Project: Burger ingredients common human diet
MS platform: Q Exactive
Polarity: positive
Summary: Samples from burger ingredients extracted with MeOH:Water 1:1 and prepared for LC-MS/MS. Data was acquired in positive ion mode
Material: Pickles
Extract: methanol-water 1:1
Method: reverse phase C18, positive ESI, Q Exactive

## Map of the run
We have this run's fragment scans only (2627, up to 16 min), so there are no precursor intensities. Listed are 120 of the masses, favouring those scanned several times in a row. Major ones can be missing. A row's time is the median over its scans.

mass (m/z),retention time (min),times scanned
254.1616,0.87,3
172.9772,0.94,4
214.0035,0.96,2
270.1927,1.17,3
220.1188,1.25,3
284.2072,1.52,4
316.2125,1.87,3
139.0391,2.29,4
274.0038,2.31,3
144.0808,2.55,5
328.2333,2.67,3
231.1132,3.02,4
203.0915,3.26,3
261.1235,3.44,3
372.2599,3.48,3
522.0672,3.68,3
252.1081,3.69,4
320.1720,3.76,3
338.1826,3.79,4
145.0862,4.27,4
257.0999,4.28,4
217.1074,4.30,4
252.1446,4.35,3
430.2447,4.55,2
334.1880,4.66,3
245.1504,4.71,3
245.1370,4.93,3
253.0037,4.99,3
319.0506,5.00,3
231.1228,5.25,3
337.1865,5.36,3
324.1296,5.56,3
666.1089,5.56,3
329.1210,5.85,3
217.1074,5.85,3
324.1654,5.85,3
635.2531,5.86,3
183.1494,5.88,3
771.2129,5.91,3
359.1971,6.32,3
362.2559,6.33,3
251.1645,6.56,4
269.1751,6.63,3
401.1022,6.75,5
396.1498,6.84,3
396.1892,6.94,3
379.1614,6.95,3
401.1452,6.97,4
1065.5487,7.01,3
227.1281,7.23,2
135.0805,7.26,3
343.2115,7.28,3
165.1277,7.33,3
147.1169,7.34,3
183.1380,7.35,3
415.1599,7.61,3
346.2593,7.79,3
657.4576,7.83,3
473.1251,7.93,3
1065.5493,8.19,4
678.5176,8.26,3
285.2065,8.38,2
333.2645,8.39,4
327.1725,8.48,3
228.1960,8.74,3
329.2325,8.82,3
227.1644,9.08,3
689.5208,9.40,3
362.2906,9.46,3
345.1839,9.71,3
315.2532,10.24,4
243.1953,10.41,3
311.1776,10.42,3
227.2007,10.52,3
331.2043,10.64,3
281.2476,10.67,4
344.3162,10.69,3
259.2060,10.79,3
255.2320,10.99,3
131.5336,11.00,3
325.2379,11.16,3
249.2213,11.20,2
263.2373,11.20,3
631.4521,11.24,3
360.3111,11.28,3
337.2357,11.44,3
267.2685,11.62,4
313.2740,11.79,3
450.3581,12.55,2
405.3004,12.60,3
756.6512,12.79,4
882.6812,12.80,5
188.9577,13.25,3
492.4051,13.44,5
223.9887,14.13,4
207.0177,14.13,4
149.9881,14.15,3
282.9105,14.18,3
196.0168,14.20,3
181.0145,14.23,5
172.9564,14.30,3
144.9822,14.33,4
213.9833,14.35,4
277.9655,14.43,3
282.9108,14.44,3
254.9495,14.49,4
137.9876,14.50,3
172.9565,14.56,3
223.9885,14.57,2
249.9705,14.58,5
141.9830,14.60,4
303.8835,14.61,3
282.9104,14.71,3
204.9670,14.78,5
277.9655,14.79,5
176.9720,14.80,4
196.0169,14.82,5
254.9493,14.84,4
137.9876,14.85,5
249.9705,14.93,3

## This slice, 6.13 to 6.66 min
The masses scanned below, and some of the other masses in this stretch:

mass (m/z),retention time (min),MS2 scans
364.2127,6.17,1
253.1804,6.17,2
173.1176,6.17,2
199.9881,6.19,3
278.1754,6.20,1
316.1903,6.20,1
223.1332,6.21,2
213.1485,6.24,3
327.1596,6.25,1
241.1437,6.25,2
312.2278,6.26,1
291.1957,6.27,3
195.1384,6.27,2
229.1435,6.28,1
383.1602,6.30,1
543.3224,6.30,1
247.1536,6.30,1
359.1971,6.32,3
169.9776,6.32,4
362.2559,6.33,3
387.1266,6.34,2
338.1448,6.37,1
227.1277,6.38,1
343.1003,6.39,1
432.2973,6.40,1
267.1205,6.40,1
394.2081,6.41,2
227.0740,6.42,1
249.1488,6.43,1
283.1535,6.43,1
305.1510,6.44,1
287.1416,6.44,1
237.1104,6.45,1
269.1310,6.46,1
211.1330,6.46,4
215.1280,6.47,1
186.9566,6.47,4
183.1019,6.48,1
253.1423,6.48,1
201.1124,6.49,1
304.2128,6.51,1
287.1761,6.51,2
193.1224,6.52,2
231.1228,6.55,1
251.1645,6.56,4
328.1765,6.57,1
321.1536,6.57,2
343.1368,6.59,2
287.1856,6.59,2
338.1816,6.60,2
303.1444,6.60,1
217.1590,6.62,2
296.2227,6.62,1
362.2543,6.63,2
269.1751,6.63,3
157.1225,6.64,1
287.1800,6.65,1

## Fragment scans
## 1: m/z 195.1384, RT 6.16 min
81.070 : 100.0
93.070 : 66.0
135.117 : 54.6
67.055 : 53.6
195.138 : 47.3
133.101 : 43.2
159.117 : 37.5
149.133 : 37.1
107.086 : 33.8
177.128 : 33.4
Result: The ion is C12H19O2+.
Annotated peaks: 195.138: C12H19O2+ precursor; 177.128: C12H17O+ (loss of H2O); 159.117: C12H15+ (loss of 2 H2O); 149.133: C11H17+ (loss of CH2O2); 107.086: C8H11+ (loss of C4H8O2); 93.070: C7H9+ (loss of C5H10O2); 81.070: C6H9+ (loss of C6H10O2); 67.055: C5H7+ (loss of C7H12O2)

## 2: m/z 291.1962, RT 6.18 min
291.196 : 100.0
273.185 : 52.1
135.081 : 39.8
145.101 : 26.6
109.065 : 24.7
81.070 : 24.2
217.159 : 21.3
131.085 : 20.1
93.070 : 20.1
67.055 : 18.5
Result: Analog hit: FA 18:2;O3 | [M+H-2H2O]+ | delta -2.0157 | -H2. That gives C18H27O3+. The scaffold is a hypothesis.
Annotated peaks: 291.196: C18H27O3+ precursor; 273.185: C18H25O2+ (loss of H2O); 145.101: C11H13+ (loss of C7H14O3); 135.081: C9H11O+ (loss of C9H16O2); 131.085: C10H11+ (loss of C8H16O3); 109.065: C7H9O+ (loss of C11H18O2); 93.070: C7H9+ (loss of C11H18O3); 81.070: C6H9+; 67.055: C5H7+

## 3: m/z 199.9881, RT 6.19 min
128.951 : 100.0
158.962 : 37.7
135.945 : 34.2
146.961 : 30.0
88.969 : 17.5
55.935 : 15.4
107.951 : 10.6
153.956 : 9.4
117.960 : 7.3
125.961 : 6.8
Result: Likely inorganic or metal-containing ion.

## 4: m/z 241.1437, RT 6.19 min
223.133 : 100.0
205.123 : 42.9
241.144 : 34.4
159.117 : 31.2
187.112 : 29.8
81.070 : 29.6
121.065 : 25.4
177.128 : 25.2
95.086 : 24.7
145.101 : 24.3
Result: Likely formula C13H20O4 ([M+H]+, ion C13H21O4+).
Annotated peaks: 241.144: C13H21O4+ precursor; 223.133: C13H19O3+ (loss of H2O); 205.123: C13H17O2+ (loss of 2 H2O); 187.112: C13H15O+ (loss of 3 H2O); 177.128: C12H17O+ (loss of CH2O2 + H2O); 159.117: C12H15+; 145.101: C11H13+; 121.065: C8H9O+ (loss of C5H12O3); 95.086: C7H11+ (loss of C6H10O4); 81.070: C6H9+ (loss of C7H12O4)

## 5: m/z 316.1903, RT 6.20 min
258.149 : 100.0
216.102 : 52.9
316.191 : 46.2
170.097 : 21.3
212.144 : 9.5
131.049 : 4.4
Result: Best ion formula, uncertain: C19H26NO3+.
Annotated peaks: 316.191: C19H26NO3+ precursor; 258.149: C16H20NO2+ (loss of C3H6O); 216.102: C13H14NO2+ (loss of C6H12O); 212.144: C15H18N+ (loss of C4H8O3); 170.097: C12H12N+ (loss of C7H14O3); 131.049: C9H7O+ (loss of C10H19NO2)

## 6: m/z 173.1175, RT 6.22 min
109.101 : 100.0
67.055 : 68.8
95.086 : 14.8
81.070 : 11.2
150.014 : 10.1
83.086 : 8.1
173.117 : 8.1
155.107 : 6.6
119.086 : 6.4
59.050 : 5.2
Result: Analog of FA 9:2; mass difference +18.0106, +H2O. That gives C9H17O3+. Suggests water added: a hydrated form, or a less dehydrated ion of the same compound. The link is tentative.
Annotated peaks: 173.117: C9H17O3+ precursor; 155.107: C9H15O2+ (loss of H2O); 119.086: C9H11+ (loss of 3 H2O); 109.101: C8H13+ (loss of CH2O2 + H2O); 95.086: C7H11+ (loss of C2H6O3); 83.086: C6H11+ (loss of C3H6O3); 81.070: C6H9+ (loss of C3H8O3); 67.055: C5H7+ (loss of C4H10O3); 59.050: C3H7O+ (loss of C6H10O2)

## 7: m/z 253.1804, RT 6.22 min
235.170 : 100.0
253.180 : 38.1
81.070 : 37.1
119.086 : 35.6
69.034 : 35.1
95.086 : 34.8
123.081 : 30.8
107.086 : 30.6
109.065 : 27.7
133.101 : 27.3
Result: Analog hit: FA 18:2;O3 | [M+H-H2O]+ | delta -58.0419 | -C3H6O. That gives C15H25O3+. Treat the relationship as a lead only.
Annotated peaks: 253.180: C15H25O3+ precursor; 235.170: C15H23O2+ (loss of H2O); 123.081: C8H11O+ (loss of C7H14O2); 119.086: C9H11+ (loss of C6H14O3); 109.065: C7H9O+ (loss of C8H16O2); 107.086: C8H11+ (loss of C7H14O3); 95.086: C7H11+ (loss of C8H14O3); 81.070: C6H9+ (loss of C9H16O3)

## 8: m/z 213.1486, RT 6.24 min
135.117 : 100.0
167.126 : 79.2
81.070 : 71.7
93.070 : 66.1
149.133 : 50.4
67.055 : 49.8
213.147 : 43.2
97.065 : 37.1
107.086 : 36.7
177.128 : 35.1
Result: The ion is C12H21O3+.
Annotated peaks: 213.147: C12H21O3+ precursor; 177.128: C12H17O+ (loss of 2 H2O); 149.133: C11H17+ (loss of CH2O2 + H2O); 107.086: C8H11+ (loss of C4H10O3); 97.065: C6H9O+ (loss of C6H12O2); 93.070: C7H9+ (loss of C5H12O3); 81.070: C6H9+ (loss of C6H12O3); 67.055: C5H7+ (loss of C7H14O3)

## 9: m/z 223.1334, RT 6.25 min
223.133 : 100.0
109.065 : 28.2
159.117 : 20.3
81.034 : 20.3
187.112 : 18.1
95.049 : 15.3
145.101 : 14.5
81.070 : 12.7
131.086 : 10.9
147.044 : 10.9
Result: The ion is C13H19O3+.
Annotated peaks: 223.133: C13H19O3+ precursor; 187.112: C13H15O+ (loss of 2 H2O); 159.117: C12H15+ (loss of CH2O2 + H2O); 145.101: C11H13+ (loss of C2H6O3); 131.086: C10H11+ (loss of C3H8O3); 109.065: C7H9O+ (loss of C6H10O2); 95.049: C6H7O+ (loss of C7H12O2); 81.070: C6H9+ (loss of C7H10O3); 81.034: C5H5O+ (loss of C8H14O2)

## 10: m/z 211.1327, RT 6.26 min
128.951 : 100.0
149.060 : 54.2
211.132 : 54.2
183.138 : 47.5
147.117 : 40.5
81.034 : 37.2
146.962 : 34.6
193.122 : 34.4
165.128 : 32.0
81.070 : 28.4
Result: The ion is C12H19O3+.
Annotated peaks: 211.132: C12H19O3+ precursor; 193.122: C12H17O2+ (loss of H2O); 183.138: C11H19O2+ (loss of CO); 165.128: C11H17O+ (loss of CH2O2); 149.060: C9H9O2+; 147.117: C11H15+ (loss of CH2O2 + H2O); 81.070: C6H9+ (loss of C6H10O3); 81.034: C5H5O+ (loss of C7H14O2)

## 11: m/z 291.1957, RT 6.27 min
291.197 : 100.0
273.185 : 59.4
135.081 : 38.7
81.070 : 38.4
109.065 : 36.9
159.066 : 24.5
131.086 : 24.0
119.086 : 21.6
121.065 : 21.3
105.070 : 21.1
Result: The ion is C18H27O3+.
Annotated peaks: 291.197: C18H27O3+ precursor; 273.185: C18H25O2+ (loss of H2O); 135.081: C9H11O+ (loss of C9H16O2); 131.086: C10H11+ (loss of C8H16O3); 121.065: C8H9O+ (loss of C10H18O2); 119.086: C9H11+ (loss of C9H16O3); 109.065: C7H9O+ (loss of C11H18O2); 105.070: C8H9+ (loss of C10H18O3); 81.070: C6H9+

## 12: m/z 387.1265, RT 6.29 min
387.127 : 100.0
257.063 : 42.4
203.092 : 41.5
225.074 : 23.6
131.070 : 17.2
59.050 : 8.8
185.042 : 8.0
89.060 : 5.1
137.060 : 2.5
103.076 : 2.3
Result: Likely formula C15H24O10 ([M+Na]+, ion C15H24NaO10+).
Annotated peaks: 387.127: C15H24NaO10+ precursor; 257.063: C9H14NaO7+ (loss of C6H10O3); 225.074: C9H14NaO5+ (loss of C6H10O5); 203.092: C9H15O5+ (loss of C6H9NaO5); 185.042: C6H10NaO5+; 137.060: C8H9O2+; 131.070: C6H11O3+; 103.076: C5H11O2+; 89.060: C4H9O2+; 59.050: C3H7O+
Chance of each structure for C15H24O10 [M+Na]+: CC(O)C(=O)OC(C)C(=O)OCCCOC(=O)C(C)OC(=O)C(C)O (26%); CC(COC(=O)C(C)OC(=O)C(C)O)OC(=O)C(C)OC(=O)C(C)O (in silico) (9%); not listed (65%)

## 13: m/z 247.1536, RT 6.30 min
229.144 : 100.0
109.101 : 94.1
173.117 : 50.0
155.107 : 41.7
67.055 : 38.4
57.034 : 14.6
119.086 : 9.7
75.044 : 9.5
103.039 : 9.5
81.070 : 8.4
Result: Tentatively the lipid MG 9:1;O (C12H22O5, [M+H]+).
Annotated peaks: 229.144: C12H21O4+ (loss of H2O); 173.117: C9H17O3+ (loss of C3H6O2); 155.107: C9H15O2+ (loss of C3H8O3); 119.086: C9H11+; 109.101: C8H13+ (loss of C4H10O5); 103.039: C4H7O3+ (loss of C8H16O2); 81.070: C6H9+ (loss of C6H14O5); 75.044: C3H7O2+ (loss of C9H16O3); 67.055: C5H7+ (loss of C7H16O5); 57.034: C3H5O+ (loss of C9H18O4)

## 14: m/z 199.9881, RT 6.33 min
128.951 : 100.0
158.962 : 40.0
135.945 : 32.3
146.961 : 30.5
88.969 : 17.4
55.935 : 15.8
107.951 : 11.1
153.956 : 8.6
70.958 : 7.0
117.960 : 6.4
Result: Likely inorganic or metal-containing ion.

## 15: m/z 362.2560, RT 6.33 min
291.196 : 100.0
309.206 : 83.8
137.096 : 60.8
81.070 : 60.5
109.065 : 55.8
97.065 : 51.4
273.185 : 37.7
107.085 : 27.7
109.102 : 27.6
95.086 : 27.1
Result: Likely formula C18H32O6 ([M+NH4]+, ion C18H36NO6+).
Annotated peaks: 309.206: C18H29O4+ (loss of 2 H2O + NH3); 291.196: C18H27O3+; 273.185: C18H25O2+; 137.096: C9H13O+; 109.102: C8H13+; 109.065: C7H9O+; 107.085: C8H11+; 97.065: C6H9O+; 95.086: C7H11+; 81.070: C6H9+
Chance of each structure for C18H32O6 [M+NH4]+: delta14-10-PhytoF, CCC(O)C=CC1OC(C(O)CCCCCCCC(=O)O)CC1O (13%); delta14-9-PhytoF, CCC(O)C=CC(O)C1CC(O)C(CCCCCCCC(=O)O)O1 (9%); delta10-13-PhytoF, CCC1OC(C(O)C=CC(O)CCCCCCCC(=O)O)CC1O (4%); FA 18:2+4O, CCC(O)C1CC(O)C(C=CC(O)CCCCCCCC(=O)O)O1 (4%); not listed (70%)

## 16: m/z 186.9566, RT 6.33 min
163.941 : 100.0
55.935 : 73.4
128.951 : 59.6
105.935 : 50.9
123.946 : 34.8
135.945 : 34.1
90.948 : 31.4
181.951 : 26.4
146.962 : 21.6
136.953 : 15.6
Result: Likely inorganic or metal-containing ion.

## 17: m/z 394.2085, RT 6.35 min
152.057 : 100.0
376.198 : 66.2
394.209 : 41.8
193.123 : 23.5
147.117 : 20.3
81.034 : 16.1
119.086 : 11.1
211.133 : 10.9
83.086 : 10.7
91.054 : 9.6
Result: Best ion formula, uncertain: C18H28N5O5+.
Annotated peaks: 394.209: C18H28N5O5+ precursor; 376.198: C18H26N5O4+ (loss of H2O); 211.133: C12H19O3+ (loss of C6H9N5O2); 193.123: C12H17O2+; 152.057: C5H6N5O+; 147.117: C11H15+; 119.086: C9H11+; 91.054: C7H7+; 83.086: C6H11+; 81.034: C5H5O+

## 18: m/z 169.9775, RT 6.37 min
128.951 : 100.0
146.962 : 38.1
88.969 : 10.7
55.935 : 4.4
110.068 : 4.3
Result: Likely inorganic or metal-containing ion.

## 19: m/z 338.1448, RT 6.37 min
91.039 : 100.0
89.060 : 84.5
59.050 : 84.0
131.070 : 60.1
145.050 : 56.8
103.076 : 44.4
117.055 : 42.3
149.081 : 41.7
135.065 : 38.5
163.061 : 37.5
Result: The ion is C13H24NO9+. Likely class: Carboxylic acids and derivatives.
Annotated peaks: 163.061: C6H11O5+ (loss of C7H13NO4); 149.081: C6H13O4+ (loss of C7H11NO5); 145.050: C6H9O4+ (loss of C7H15NO5); 135.065: C5H11O4+; 131.070: C6H11O3+; 117.055: C5H9O3+; 103.076: C5H11O2+; 91.039: C3H7O3+; 89.060: C4H9O2+; 59.050: C3H7O+

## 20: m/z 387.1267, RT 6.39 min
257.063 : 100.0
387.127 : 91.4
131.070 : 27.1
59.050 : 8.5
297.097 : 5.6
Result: Best ion formula, uncertain: C15H24NaO10+. This scan alone may not settle the call.
Annotated peaks: 387.127: C15H24NaO10+ precursor; 297.097: C14H17O7+; 257.063: C9H14NaO7+ (loss of C6H10O3); 131.070: C6H11O3+; 59.050: C3H7O+
Chance of each structure for C15H24O10 [M+Na]+: CC(O)C(=O)OC(C)C(=O)OCCCOC(=O)C(C)OC(=O)C(C)O (18%); CC(COC(=O)C(C)OC(=O)C(C)O)OC(=O)C(C)OC(=O)C(C)O (in silico) (6%); not listed (76%)

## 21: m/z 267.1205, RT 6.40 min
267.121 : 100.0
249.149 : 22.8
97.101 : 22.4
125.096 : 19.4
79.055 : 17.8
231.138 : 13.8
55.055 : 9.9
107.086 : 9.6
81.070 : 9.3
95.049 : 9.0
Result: Best ion formula, uncertain: C12H20NaO5+. This spectrum alone may not be enough to confirm it.
Annotated peaks: 267.121: C12H20NaO5+ precursor; 125.096: C8H13O+ (loss of C4H7NaO4); 107.086: C8H11+ (loss of C4H9NaO5); 97.101: C7H13+ (loss of C5H7NaO5); 95.049: C6H7O+ (loss of C6H13NaO4); 81.070: C6H9+ (loss of C6H11NaO5); 79.055: C6H7+ (loss of C6H13NaO5); 55.055: C4H7+

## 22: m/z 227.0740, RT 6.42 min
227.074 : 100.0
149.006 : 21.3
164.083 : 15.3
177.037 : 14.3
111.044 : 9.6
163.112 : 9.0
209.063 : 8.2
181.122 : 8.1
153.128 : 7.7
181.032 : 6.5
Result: Mass differences fit H2O to 209.063, C2H6O to 181.032. Candidate ion formulas, none certain: C11H15O3S+ 0.86. Under C11H15O3S+: assigned product ions: 209.063 C11H13O2S+, 181.032 C9H9O2S+, 177.037 C10H9OS+, 163.112 C11H15O+, 149.006 C8H5OS+, 111.044 C6H7O2+. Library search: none.

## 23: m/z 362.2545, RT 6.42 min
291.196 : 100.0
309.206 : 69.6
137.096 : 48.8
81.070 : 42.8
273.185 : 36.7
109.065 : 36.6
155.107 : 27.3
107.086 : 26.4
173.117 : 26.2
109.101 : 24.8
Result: Likely formula C18H32O6 ([M+NH4]+, ion C18H36NO6+).
Annotated peaks: 309.206: C18H29O4+ (loss of 2 H2O + NH3); 291.196: C18H27O3+; 273.185: C18H25O2+; 173.117: C9H17O3+ (loss of C9H19NO3); 155.107: C9H15O2+; 137.096: C9H13O+; 109.101: C8H13+; 109.065: C7H9O+; 107.086: C8H11+; 81.070: C6H9+
Chance of each structure for C18H32O6 [M+NH4]+: delta14-10-PhytoF, CCC(O)C=CC1OC(C(O)CCCCCCCC(=O)O)CC1O (13%); delta14-9-PhytoF, CCC(O)C=CC(O)C1CC(O)C(CCCCCCCC(=O)O)O1 (9%); delta10-13-PhytoF, CCC1OC(C(O)C=CC(O)CCCCCCCC(=O)O)CC1O (4%); FA 18:2+4O, CCC(O)C1CC(O)C(C=CC(O)CCCCCCCC(=O)O)O1 (4%); not listed (70%)

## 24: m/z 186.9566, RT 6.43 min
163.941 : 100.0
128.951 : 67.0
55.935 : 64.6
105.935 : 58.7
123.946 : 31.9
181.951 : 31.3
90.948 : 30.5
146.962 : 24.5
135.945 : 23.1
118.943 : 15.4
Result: Likely inorganic or metal-containing ion.

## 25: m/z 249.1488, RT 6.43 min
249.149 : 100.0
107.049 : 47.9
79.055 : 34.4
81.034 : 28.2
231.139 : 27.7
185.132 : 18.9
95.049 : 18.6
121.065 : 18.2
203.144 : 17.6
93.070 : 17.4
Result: The ion is C15H21O3+.
Annotated peaks: 249.149: C15H21O3+ precursor; 231.139: C15H19O2+ (loss of H2O); 203.144: C14H19O+ (loss of CH2O2); 185.132: C14H17+ (loss of CH2O2 + H2O); 121.065: C8H9O+ (loss of C7H12O2); 107.049: C7H7O+ (loss of C8H14O2); 95.049: C6H7O+ (loss of C9H14O2); 93.070: C7H9+ (loss of C8H12O3); 81.034: C5H5O+ (loss of C10H16O2); 79.055: C6H7+ (loss of C9H14O3)

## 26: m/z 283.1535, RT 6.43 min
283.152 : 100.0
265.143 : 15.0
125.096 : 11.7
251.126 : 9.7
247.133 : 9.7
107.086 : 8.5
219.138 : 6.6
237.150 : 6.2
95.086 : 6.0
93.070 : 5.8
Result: Mass differences fit H2O to 265.143, 2 H2O to 247.133, CH2O2 + H2O to 219.138. By mass alone: 125.096 C8H13O+, 107.086 C8H11+, 95.086 C7H11+, 93.070 C7H9+. No formula scored well. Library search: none.

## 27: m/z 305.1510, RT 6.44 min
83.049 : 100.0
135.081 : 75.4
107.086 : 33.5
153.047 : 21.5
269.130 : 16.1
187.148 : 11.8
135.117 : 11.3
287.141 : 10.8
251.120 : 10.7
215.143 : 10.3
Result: Mass differences fit H2O to 287.141, 2 H2O to 269.130, 3 H2O to 251.120. By mass alone: 135.081 C9H11O+, 107.086 C8H11+, 83.049 C5H7O+. Candidate ion formulas, none certain: C14H26O5P+ 0.25; C16H21N2O4+ 0.10. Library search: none.

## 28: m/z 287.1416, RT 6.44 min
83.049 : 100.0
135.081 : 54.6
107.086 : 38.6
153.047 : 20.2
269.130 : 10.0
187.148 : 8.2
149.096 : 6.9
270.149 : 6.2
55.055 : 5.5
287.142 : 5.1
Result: Candidate ion formulas, none certain: C14H24O4P+ 0.50. The first would be C14H23O4P as [M+H]+. Under C14H24O4P+: peaks explained: 269.130 C14H22O3P+, 187.148 C14H19+, 149.096 C10H13O+, 135.081 C9H11O+, 107.086 C8H11+, 83.049 C5H7O+, 55.055 C4H7+. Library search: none.

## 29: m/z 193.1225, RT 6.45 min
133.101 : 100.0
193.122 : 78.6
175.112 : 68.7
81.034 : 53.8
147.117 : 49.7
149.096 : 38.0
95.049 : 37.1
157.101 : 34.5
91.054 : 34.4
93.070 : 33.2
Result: The ion is C12H17O2+.
Annotated peaks: 193.122: C12H17O2+ precursor; 175.112: C12H15O+ (loss of H2O); 157.101: C12H13+ (loss of 2 H2O); 149.096: C10H13O+ (loss of C2H4O); 147.117: C11H15+ (loss of CH2O2); 95.049: C6H7O+ (loss of C6H10O); 93.070: C7H9+ (loss of C5H8O2); 91.054: C7H7+ (loss of C5H10O2); 81.034: C5H5O+ (loss of C7H12O)

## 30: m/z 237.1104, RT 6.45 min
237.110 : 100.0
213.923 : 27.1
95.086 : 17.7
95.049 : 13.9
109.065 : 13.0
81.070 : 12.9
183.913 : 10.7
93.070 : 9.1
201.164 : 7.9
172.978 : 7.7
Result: Best ion formula, uncertain: C11H18NaO4+. Another ion of the same compound would help confirm this.
Annotated peaks: 237.110: C11H18NaO4+ precursor; 109.065: C7H9O+ (loss of C4H9NaO3); 95.086: C7H11+ (loss of C4H7NaO4); 95.049: C6H7O+ (loss of C5H11NaO3); 93.070: C7H9+ (loss of C4H9NaO4); 81.070: C6H9+ (loss of C5H9NaO4)

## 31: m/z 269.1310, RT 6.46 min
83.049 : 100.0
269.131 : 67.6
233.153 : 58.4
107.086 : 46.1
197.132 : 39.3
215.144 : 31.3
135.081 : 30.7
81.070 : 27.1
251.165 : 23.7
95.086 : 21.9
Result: Mass differences fit HCl to 233.153. By mass alone: 135.081 C9H11O+, 107.086 C8H11+, 95.086 C7H11+, 83.049 C5H7O+, 81.070 C6H9+. Candidate ion formulas, none certain: C15H22ClO2+ 0.09. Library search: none.

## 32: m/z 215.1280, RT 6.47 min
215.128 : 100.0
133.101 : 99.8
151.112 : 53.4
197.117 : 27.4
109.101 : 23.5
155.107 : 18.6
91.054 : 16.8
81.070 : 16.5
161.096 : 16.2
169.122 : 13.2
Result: Tentatively the lipid FA 11:2;O2 (C11H18O4, [M+H]+).
Annotated peaks: 215.128: C11H19O4+ precursor; 197.117: C11H17O3+ (loss of H2O); 169.122: C10H17O2+ (loss of CH2O2); 161.096: C11H13O+ (loss of 3 H2O); 155.107: C9H15O2+ (loss of C2H4O2); 151.112: C10H15O+ (loss of CH2O2 + H2O); 109.101: C8H13+ (loss of C3H6O4); 91.054: C7H7+; 81.070: C6H9+ (loss of C5H10O4)

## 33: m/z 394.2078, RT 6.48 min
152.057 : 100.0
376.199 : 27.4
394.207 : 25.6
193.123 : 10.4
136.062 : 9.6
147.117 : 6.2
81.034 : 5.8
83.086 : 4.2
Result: Best ion formula, uncertain: C18H28N5O5+.
Annotated peaks: 394.207: C18H28N5O5+ precursor; 376.199: C18H26N5O4+ (loss of H2O); 193.123: C12H17O2+; 152.057: C5H6N5O+; 147.117: C11H15+; 136.062: C5H6N5+; 83.086: C6H11+; 81.034: C5H5O+

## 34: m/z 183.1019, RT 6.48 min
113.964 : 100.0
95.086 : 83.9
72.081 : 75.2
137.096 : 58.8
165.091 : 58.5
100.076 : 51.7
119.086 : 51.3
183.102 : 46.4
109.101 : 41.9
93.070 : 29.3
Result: Likely formula C10H14O3 ([M+H]+, ion C10H15O3+).
Annotated peaks: 183.102: C10H15O3+ precursor; 165.091: C10H13O2+ (loss of H2O); 137.096: C9H13O+ (loss of CH2O2); 119.086: C9H11+ (loss of CH2O2 + H2O); 109.101: C8H13+ (loss of C2H2O3); 95.086: C7H11+ (loss of C3H4O3); 93.070: C7H9+ (loss of C3H6O3)

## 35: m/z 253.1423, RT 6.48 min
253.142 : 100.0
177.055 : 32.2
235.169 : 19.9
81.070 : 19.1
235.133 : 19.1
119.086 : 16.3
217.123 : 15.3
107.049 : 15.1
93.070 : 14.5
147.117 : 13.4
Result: Best ion formula, uncertain: C12H22NaO4+. Another ion of the same compound would help confirm this.
Annotated peaks: 253.142: C12H22NaO4+ precursor; 147.117: C11H15+; 119.086: C9H11+; 107.049: C7H7O+; 93.070: C7H9+; 81.070: C6H9+ (loss of C6H13NaO4)

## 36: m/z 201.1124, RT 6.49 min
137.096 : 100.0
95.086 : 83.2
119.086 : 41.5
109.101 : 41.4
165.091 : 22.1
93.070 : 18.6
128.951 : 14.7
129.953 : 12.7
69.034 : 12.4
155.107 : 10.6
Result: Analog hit: Azelaic acid | O=C(O)CCCCCCCC(=O)O | [M+H]+ | delta +12.0000 | +C. Formula C10H16O4, [M+H]+. Treat the relationship as a lead only.
Annotated peaks: 165.091: C10H13O2+ (loss of 2 H2O); 155.107: C9H15O2+ (loss of CH2O2); 137.096: C9H13O+ (loss of CH2O2 + H2O); 119.086: C9H11+; 109.101: C8H13+ (loss of C2H4O4); 95.086: C7H11+ (loss of C3H6O4); 93.070: C7H9+ (loss of C3H8O4); 69.034: C4H5O+ (loss of C6H12O3)

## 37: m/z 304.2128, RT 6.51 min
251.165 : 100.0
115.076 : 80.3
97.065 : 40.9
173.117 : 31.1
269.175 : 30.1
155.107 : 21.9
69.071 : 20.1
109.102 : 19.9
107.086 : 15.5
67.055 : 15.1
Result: Likely formula C15H26O5 ([M+NH4]+, ion C15H30NO5+).
Annotated peaks: 269.175: C15H25O4+ (loss of H2O + NH3); 251.165: C15H23O3+ (loss of 2 H2O + NH3); 173.117: C9H17O3+ (loss of C6H13NO2); 155.107: C9H15O2+ (loss of C6H15NO3); 115.076: C6H11O2+ (loss of C9H19NO3); 109.102: C8H13+ (loss of C7H17NO5); 107.086: C8H11+; 97.065: C6H9O+; 69.071: C5H9+; 67.055: C5H7+

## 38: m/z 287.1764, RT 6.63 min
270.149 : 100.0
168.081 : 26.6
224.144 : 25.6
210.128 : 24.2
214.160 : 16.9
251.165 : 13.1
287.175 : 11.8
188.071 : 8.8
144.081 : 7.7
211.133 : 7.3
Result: The ion is C17H23N2O2+.
Annotated peaks: 287.175: C17H23N2O2+ precursor; 270.149: C17H20NO2+ (loss of NH3); 224.144: C16H18N+ (loss of CH5NO2); 214.160: C15H20N+ (loss of C2H3NO2); 210.128: C15H16N+ (loss of C2H7NO2); 188.071: C11H10NO2+ (loss of C6H13N); 168.081: C12H10N+ (loss of C5H13NO2); 144.081: C10H10N+ (loss of C7H13NO2)
Chance of each structure for C17H22N2O2 [M+H]+: CCCCCC1NC(C(=O)O)Cc2c1[nH]c1ccccc21 (10%); not listed (90%)

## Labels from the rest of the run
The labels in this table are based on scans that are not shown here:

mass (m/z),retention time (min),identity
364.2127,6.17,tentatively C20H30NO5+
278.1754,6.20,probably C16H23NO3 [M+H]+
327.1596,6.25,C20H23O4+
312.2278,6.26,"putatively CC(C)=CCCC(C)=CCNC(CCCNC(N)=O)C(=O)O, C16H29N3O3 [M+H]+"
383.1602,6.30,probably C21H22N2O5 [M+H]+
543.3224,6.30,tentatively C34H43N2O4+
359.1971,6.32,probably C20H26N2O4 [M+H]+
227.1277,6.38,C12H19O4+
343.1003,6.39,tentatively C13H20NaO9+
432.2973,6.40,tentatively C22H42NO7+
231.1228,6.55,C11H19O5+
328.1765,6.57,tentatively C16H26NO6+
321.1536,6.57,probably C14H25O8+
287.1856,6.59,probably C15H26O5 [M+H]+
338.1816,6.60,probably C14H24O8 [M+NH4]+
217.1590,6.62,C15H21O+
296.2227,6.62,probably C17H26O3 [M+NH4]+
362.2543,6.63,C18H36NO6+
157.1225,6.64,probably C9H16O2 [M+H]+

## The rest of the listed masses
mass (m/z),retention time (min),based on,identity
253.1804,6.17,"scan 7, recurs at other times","C15H25O3+ (perhaps background, or a peak's tail)"
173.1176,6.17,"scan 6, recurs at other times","C9H17O3+ (perhaps background, or a peak's tail)"
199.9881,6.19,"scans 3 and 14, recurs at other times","probably an inorganic or metal-containing ion (perhaps background, or a peak's tail)"
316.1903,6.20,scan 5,tentatively C19H26NO3+
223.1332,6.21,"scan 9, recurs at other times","C13H19O3+ (perhaps background, or a peak's tail)"
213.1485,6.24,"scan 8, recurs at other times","C12H21O3+ (perhaps background, or a peak's tail)"
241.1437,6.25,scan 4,probably C13H20O4 [M+H]+
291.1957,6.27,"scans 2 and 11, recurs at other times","C18H27O3+ (perhaps background, or a peak's tail)"
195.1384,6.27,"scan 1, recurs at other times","C12H19O2+ (perhaps background, or a peak's tail)"
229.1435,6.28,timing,probably [M+H-H2O]+ of the molecule that gives 247.1536 (tentatively MG 9:1;O)
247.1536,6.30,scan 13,"tentatively MG 9:1;O, C12H22O5 [M+H]+"
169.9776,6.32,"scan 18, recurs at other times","probably an inorganic or metal-containing ion (perhaps background, or a peak's tail)"
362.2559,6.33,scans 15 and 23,probably C18H32O6 [M+NH4]+
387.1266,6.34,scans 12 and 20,probably C15H24O10 [M+Na]+
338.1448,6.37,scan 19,C13H24NO9+
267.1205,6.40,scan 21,tentatively C12H20NaO5+
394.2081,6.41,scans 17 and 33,tentatively C18H28N5O5+
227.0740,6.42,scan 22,unknown
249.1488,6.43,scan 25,C15H21O3+
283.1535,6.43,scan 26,unknown
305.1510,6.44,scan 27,unknown
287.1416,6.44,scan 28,unknown
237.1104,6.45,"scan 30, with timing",probably [M+Na]+ of the molecule that gives 215.1280 (tentatively FA 11:2;O2)
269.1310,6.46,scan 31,unknown
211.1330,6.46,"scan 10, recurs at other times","C12H19O3+ (perhaps background, or a peak's tail)"
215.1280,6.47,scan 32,"tentatively FA 11:2;O2, C11H18O4 [M+H]+"
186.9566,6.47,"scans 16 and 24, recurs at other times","probably an inorganic or metal-containing ion (perhaps background, or a peak's tail)"
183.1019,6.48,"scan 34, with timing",probably [M+H-H2O]+ of the molecule that gives 201.1124 (C10H16O4)
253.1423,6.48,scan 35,tentatively C12H22NaO4+
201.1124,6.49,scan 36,probably C10H16O4 [M+H]+
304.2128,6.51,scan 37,probably C15H26O5 [M+NH4]+
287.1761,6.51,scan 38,C17H23N2O2+
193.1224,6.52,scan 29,C12H17O2+
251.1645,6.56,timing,probably [M+H-2H2O]+ of the molecule that gives 304.2128 (C15H26O5)
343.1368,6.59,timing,probably [M+Na]+ of the molecule that gives 338.1816 (C14H24O8)
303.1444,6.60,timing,probably [M+H-H2O]+ of the molecule that gives 338.1816 (C14H24O8)
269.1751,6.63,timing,probably [M+H-H2O]+ of the molecule that gives 287.1856 (C15H26O5)
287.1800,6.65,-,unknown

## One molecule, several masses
- At 6.30 min, 2 masses probably come from one molecule, tentatively MG 9:1;O (C12H22O5): 247.1536 [M+H]+ and 229.1435 [M+H-H2O]+.
- At 6.47 min, 2 masses probably come from one molecule, tentatively FA 11:2;O2 (C11H18O4): 215.1280 [M+H]+ and 237.1104 [M+Na]+.
- At 6.49 min, 2 masses probably come from one molecule, C10H16O4: 201.1124 [M+H]+ and 183.1019 [M+H-H2O]+.
- At 6.51 min, 2 masses probably come from one molecule, C15H26O5: 304.2128 [M+NH4]+ and 251.1645 [M+H-2H2O]+.
- At 6.59 min, 2 masses probably come from one molecule, C15H26O5: 287.1856 [M+H]+ and 269.1751 [M+H-H2O]+.
- At 6.60 min, 3 masses probably come from one molecule, C14H24O8: 338.1816 [M+NH4]+, 343.1368 [M+Na]+ and 303.1444 [M+H-H2O]+.